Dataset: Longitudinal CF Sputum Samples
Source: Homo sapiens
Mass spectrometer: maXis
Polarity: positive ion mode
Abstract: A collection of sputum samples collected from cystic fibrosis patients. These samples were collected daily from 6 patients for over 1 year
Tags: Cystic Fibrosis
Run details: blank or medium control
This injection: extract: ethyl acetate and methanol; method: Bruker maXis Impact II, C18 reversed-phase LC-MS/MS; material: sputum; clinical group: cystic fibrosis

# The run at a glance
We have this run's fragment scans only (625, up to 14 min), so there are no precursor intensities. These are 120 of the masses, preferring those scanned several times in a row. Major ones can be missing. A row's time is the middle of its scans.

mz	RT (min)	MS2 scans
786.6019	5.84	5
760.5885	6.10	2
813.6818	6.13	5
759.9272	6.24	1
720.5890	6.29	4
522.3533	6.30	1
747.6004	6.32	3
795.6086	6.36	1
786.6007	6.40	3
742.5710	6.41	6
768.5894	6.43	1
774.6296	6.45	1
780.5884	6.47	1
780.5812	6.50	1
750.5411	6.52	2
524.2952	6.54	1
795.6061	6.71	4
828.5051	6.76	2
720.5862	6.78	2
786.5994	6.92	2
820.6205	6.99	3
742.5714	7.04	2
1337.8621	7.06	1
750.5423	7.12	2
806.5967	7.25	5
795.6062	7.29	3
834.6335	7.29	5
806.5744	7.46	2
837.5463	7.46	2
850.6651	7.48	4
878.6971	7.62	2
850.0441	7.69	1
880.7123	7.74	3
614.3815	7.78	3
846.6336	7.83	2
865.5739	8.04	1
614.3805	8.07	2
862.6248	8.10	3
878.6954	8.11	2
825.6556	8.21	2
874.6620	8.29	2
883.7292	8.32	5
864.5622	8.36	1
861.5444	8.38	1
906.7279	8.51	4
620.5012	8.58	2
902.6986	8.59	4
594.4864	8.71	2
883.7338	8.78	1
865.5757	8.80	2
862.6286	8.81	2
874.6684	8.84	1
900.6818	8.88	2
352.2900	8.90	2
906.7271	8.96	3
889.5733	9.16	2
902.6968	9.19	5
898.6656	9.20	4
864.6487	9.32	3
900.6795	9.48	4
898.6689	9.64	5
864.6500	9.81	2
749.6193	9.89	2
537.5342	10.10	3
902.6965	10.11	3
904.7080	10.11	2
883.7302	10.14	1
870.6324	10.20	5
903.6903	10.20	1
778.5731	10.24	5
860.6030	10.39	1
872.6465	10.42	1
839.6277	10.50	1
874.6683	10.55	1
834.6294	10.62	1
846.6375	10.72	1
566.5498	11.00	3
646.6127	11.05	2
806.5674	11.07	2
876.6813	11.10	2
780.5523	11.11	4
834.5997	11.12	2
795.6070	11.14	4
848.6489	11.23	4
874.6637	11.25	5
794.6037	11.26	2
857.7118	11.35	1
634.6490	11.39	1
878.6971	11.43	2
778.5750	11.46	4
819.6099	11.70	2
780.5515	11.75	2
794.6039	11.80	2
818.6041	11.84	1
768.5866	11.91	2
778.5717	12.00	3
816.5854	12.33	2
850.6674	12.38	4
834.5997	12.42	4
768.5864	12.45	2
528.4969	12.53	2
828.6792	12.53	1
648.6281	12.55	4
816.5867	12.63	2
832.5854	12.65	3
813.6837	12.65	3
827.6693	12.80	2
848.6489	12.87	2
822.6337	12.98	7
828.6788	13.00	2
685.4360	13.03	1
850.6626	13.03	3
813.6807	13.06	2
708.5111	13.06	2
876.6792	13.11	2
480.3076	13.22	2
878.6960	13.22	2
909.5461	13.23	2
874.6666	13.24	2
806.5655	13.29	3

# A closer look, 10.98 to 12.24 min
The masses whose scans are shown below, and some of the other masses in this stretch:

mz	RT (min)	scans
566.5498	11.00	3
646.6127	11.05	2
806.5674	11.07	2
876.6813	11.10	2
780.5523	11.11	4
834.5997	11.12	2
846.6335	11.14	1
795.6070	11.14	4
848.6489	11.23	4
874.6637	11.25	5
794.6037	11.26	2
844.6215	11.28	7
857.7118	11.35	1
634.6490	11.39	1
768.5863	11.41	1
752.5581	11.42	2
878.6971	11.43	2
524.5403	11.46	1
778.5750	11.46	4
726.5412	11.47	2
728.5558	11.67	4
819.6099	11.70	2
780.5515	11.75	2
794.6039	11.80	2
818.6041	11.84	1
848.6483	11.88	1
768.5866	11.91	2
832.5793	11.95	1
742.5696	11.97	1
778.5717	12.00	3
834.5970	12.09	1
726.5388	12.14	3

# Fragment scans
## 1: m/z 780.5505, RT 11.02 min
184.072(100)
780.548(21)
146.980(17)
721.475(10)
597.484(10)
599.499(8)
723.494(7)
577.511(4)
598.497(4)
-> Ion formula probably C42H80NNaO8P+. Class: Glycerophospholipids.
Peak formulas, by exact mass:
- 146.980 C2H5NaO4P+
- 721.475 C39H71NaO8P+
- 723.494 C39H73NaO8P+
- 780.548 C42H80NNaO8P+ (precursor)

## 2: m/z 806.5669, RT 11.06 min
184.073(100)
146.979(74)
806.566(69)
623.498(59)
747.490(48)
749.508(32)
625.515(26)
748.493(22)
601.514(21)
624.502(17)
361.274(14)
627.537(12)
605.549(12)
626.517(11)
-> Ion formula probably C44H82NNaO8P+.
Peak formulas, by exact mass:
- 361.274 C23H37O3+
- 627.537 C41H71O4+
- 747.490 C41H73NaO8P+
- 749.508 C41H75NaO8P+
- 806.566 C44H82NNaO8P+ (precursor)

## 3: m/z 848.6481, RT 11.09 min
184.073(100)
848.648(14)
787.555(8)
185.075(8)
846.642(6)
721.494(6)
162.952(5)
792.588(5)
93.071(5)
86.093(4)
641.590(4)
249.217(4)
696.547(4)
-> Ion formula probably C50H91NO7P+.
Peak formulas, by exact mass:
- 93.071 C7H9+
- 641.590 C43H77O3+
- 792.588 C46H83NO7P+

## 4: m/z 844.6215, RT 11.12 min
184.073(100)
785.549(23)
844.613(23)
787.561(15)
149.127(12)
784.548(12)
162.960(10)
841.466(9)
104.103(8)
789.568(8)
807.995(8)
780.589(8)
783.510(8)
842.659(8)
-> Ion formula probably C50H87NO7P+. This scan alone may not settle the call.
Peak formulas, by exact mass:
- 780.589 C45H83NO7P+
- 785.549 C47H78O7P+
- 787.561 C47H80O7P+
- 844.613 C50H87NO7P+ (precursor)

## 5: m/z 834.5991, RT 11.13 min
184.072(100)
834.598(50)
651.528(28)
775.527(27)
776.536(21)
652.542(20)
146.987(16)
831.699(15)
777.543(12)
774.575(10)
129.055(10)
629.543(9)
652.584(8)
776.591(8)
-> Likely the lipid PC 40:6 (C48H84NO8P, [M+H]+).
Peak formulas, by exact mass:
- 129.055 C6H9O3+
- 774.575 C46H81NO6P+
- 775.527 C45H76O8P+
- 776.591 C46H83NO6P+
- 777.543 C45H78O8P+
- 834.598 C48H85NO8P+ (precursor)

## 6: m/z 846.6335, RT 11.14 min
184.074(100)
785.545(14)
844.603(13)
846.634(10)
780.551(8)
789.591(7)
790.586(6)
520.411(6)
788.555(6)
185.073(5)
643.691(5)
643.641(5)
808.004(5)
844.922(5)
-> Tentatively the lipid PC O-42:7 (C50H88NO7P, [M+H]+).
Peak formulas, by exact mass:
- 643.641 C44H83O2+
- 788.555 C46H79NO7P+
- 846.634 C50H89NO7P+ (precursor)

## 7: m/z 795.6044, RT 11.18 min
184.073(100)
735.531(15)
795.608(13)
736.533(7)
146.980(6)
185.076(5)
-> Tentatively the lipid SM 40:5;O3 (C45H83N2O7P, [M+H]+). This scan alone may not settle the call.
Peak formulas, by exact mass:
- 735.531 C43H76O7P+
- 795.608 C45H84N2O7P+ (precursor)

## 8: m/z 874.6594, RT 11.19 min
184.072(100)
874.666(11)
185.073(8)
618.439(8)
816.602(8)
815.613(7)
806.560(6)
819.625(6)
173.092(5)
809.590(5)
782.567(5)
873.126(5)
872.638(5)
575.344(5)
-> Tentatively the lipid PC O-44:7 (C52H92NO7P, [M+H]+). This scan alone may not settle the call.
Peak formulas, by exact mass:
- 575.344 C33H52O6P+
- 819.625 C49H88O7P+
- 874.666 C52H93NO7P+ (precursor)

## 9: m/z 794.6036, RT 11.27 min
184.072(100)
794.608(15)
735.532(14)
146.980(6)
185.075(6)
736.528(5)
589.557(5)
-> Tentatively the lipid PC O-38:5 (C46H84NO7P, [M+H]+). This scan alone may not settle the call.
Peak formulas, by exact mass:
- 589.557 C39H73O3+
- 735.532 C43H76O7P+
- 736.528 C42H75NO7P+
- 794.608 C46H85NO7P+ (precursor)

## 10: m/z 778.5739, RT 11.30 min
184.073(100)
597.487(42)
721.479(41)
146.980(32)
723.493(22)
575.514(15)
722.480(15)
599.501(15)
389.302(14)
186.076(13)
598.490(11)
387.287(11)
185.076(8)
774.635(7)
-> Ion formula probably C45H81NO7P+.
Peak formulas, by exact mass:
- 387.287 C25H39O3+
- 389.302 C25H41O3+
- 599.501 C39H67O4+

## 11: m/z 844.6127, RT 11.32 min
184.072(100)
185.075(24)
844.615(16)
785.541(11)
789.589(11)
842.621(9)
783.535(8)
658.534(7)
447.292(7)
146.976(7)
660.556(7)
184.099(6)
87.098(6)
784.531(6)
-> Tentatively the lipid PC O-42:8 (C50H86NO7P, [M+H]+). This scan alone may not settle the call.
Peak formulas, by exact mass:
- 785.541 C47H78O7P+
- 844.615 C50H87NO7P+ (precursor)

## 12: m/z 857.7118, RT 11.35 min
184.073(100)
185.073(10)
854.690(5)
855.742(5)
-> Tentatively the lipid PC O-42:2 (C50H98NO7P, [M+H]+). The selected precursor is its M+1 isotope peak.

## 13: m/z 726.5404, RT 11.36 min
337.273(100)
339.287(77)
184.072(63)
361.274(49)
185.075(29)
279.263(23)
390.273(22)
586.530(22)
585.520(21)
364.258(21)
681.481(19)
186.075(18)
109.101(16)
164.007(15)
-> Ion formula probably C41H77NO7P+.
Peak formulas, by exact mass:
- 109.101 C8H13+
- 337.273 C21H37O3+
- 339.287 C21H39O3+
- 361.274 C23H37O3+
- 364.258 C18H39NO4P+
- 390.273 C20H41NO4P+
- 585.520 C39H69O3+
- 586.530 C35H73NO3P+
- 681.481 C39H70O7P+

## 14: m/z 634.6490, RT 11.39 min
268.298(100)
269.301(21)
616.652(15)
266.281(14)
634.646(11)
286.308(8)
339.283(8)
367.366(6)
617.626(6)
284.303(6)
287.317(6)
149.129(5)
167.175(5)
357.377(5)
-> Ion formula probably C42H84NO2+.
Peak formulas, by exact mass:
- 268.298 C18H38N+
- 286.308 C18H40NO+
- 617.626 C42H81O2+
- 634.646 C42H84NO2+ (precursor)
Candidates for C42H83NO2 [M+H]+, with the chance of each:
- 4% N-[(2S,3R)-3-hydroxyoctadecan-2-yl]tetracos-15-enamide, CCCCCCCCC=CCCCCCCCCCCCCCC(=O)NC(C)C(O)CCCCCCCCCCCCCCC
- 4% N-[(E,2S,3R)-3-hydroxyoctadec-4-en-2-yl]tetracosanamide, CCCCCCCCCCCCCC=CC(O)C(C)NC(=O)CCCCCCCCCCCCCCCCCCCCCCC
- 92% something else

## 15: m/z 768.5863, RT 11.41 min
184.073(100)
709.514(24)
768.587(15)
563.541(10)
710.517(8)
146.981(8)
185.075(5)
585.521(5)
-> Tentatively the lipid PC O-36:4 (C44H82NO7P, [M+H]+). This scan alone may not settle the call.
Peak formulas, by exact mass:
- 563.541 C37H71O3+
- 585.521 C39H69O3+
- 709.514 C41H74O7P+
- 768.587 C44H83NO7P+ (precursor)

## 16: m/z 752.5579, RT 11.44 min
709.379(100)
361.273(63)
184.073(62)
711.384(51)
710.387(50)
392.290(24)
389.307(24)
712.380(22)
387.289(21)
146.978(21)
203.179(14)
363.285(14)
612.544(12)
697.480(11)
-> Ion formula C43H79NO7P+; adduct and structure open.

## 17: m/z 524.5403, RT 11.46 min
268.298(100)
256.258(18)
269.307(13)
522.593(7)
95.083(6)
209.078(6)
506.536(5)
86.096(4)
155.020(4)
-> Ion formula C34H70NO2+; adduct and structure open. This scan alone may not settle the call.
Peak formulas, by exact mass:
- 86.096 C5H12N+
- 268.298 C18H38N+

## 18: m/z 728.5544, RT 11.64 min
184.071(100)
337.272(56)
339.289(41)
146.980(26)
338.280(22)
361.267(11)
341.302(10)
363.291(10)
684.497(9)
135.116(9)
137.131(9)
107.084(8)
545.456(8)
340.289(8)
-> Likely formula C41H78NO7P ([M+H]+, ion C41H79NO7P+).
Peak formulas, by exact mass:
- 107.084 C8H11+
- 135.116 C10H15+
- 137.131 C10H17+
- 337.272 C21H37O3+
- 338.280 C17H41NO3P+
- 339.289 C21H39O3+
- 341.302 C21H41O3+
- 545.456 C35H61O4+
- 684.497 C38H71NO7P+

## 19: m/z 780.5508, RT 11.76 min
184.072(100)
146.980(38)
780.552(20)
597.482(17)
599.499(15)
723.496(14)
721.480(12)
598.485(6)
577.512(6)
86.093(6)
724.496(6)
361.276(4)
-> Ion formula probably C42H80NNaO8P+.
Peak formulas, by exact mass:
- 721.480 C39H71NaO8P+
- 723.496 C39H73NaO8P+
- 780.552 C42H80NNaO8P+ (precursor)

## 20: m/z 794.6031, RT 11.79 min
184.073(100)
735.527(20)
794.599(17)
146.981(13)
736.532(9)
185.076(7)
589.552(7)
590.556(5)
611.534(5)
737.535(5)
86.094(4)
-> Likely formula C46H84NO7P ([M+H]+, ion C46H85NO7P+). This scan alone may not settle the call.
Peak formulas, by exact mass:
- 589.552 C39H73O3+
- 735.527 C43H76O7P+

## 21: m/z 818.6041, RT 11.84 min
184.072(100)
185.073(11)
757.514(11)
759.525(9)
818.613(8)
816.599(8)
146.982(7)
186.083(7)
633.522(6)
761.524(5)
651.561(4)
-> Tentatively the lipid PC O-40:7 (C48H84NO7P, [M+H]+).
Peak formulas, by exact mass:
- 759.525 C45H76O7P+
- 818.613 C48H85NO7P+ (precursor)

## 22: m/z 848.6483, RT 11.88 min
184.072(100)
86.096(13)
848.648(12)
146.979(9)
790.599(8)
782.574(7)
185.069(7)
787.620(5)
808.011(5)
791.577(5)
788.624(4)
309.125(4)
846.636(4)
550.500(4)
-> Likely formula C50H90NO7P ([M+H]+, ion C50H91NO7P+). This scan alone may not settle the call.
Peak formulas, by exact mass:
- 86.096 C5H12N+
- 550.500 C38H64NO+
- 788.624 C48H87NO5P+
- 848.648 C50H91NO7P+ (precursor)

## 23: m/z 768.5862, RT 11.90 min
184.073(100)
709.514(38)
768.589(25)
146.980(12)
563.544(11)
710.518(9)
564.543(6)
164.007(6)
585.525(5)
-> Ion formula probably C44H83NO7P+. This scan alone may not settle the call.
Peak formulas, by exact mass:
- 585.525 C39H69O3+
- 709.514 C41H74O7P+
- 768.589 C44H83NO7P+ (precursor)

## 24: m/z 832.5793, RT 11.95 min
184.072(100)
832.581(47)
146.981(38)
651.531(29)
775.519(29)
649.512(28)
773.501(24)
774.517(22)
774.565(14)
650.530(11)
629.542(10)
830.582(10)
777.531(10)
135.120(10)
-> Tentatively the lipid PC 40:7 (C48H82NO8P, [M+H]+). This scan alone may not settle the call.
Peak formulas, by exact mass:
- 775.519 C45H76O8P+
- 832.581 C48H83NO8P+ (precursor)

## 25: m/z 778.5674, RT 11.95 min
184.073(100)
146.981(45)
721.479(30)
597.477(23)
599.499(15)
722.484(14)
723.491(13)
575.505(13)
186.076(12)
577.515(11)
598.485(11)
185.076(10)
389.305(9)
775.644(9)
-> Ion formula probably C45H81NO7P+.
Peak formulas, by exact mass:
- 389.305 C25H41O3+
- 575.505 C37H67O4+
- 577.515 C37H69O4+
- 598.485 C38H64NO4+
- 599.499 C39H67O4+

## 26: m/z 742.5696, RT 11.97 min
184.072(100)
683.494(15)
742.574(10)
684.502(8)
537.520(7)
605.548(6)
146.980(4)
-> Likely the lipid PC O-34:3 (C42H80NO7P, [M+H]+).
Peak formulas, by exact mass:
- 537.520 C35H69O3+
- 605.548 C39H73O4+
- 683.494 C39H72O7P+
- 742.574 C42H81NO7P+ (precursor)

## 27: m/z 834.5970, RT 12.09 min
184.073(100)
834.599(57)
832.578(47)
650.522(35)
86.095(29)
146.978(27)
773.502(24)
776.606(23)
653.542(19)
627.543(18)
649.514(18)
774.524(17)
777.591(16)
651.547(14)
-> Ion formula probably C48H85NO8P+. Class: Glycerophospholipids.
Peak formulas, by exact mass:
- 86.095 C5H12N+
- 834.599 C48H85NO8P+ (precursor)

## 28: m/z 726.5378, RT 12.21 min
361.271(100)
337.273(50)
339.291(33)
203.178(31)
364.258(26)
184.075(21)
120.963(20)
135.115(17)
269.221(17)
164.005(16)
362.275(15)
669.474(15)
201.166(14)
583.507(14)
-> Ion formula probably C41H77NO7P+. Class: Glycerophospholipids.
Peak formulas, by exact mass:
- 203.178 C15H23+
- 337.273 C21H37O3+
- 361.271 C23H37O3+
- 364.258 C18H39NO4P+
- 583.507 C39H67O3+

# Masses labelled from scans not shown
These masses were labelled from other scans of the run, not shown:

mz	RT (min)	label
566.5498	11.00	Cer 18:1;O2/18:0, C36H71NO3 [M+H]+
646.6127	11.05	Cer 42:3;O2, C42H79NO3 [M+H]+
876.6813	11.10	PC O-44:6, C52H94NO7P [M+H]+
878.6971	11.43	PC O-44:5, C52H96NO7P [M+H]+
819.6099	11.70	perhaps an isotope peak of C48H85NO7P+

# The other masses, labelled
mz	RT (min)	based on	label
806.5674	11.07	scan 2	tentatively C44H82NNaO8P+
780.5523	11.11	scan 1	tentatively C42H80NNaO8P+
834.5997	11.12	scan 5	likely PC 40:6, C48H84NO8P [M+H]+
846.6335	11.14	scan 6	tentatively PC O-42:7, C50H88NO7P [M+H]+
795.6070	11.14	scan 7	tentatively SM 40:5;O3, C45H83N2O7P [M+H]+
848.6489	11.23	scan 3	tentatively C50H91NO7P+
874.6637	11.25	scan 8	tentatively PC O-44:7, C52H92NO7P [M+H]+
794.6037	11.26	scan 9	tentatively PC O-38:5, C46H84NO7P [M+H]+
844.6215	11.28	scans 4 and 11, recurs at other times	tentatively PC O-42:8, C50H86NO7P [M+H]+ (perhaps background, or a peak's tail)
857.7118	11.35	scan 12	perhaps an isotope peak of C50H99NO7P+
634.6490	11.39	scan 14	tentatively C42H84NO2+
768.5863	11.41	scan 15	tentatively PC O-36:4, C44H82NO7P [M+H]+
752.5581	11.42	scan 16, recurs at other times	probably C43H79NO7P+ (perhaps background, or a peak's tail)
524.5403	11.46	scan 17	probably C34H70NO2+
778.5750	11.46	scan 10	tentatively C45H81NO7P+
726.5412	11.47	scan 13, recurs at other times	tentatively C41H77NO7P+ (perhaps background, or a peak's tail)
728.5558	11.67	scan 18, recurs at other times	probably C41H78NO7P [M+H]+ (perhaps background, or a peak's tail)
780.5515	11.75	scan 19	tentatively C42H80NNaO8P+
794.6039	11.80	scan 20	probably C46H84NO7P [M+H]+
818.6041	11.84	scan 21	tentatively PC O-40:7, C48H84NO7P [M+H]+
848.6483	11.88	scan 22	probably C50H90NO7P [M+H]+
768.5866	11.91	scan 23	tentatively C44H83NO7P+
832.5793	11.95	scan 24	tentatively PC 40:7, C48H82NO8P [M+H]+
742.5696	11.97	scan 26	likely PC O-34:3, C42H80NO7P [M+H]+
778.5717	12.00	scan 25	tentatively C45H81NO7P+
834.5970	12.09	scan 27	tentatively C48H85NO8P+
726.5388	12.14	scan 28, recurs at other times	tentatively C41H77NO7P+ (perhaps background, or a peak's tail)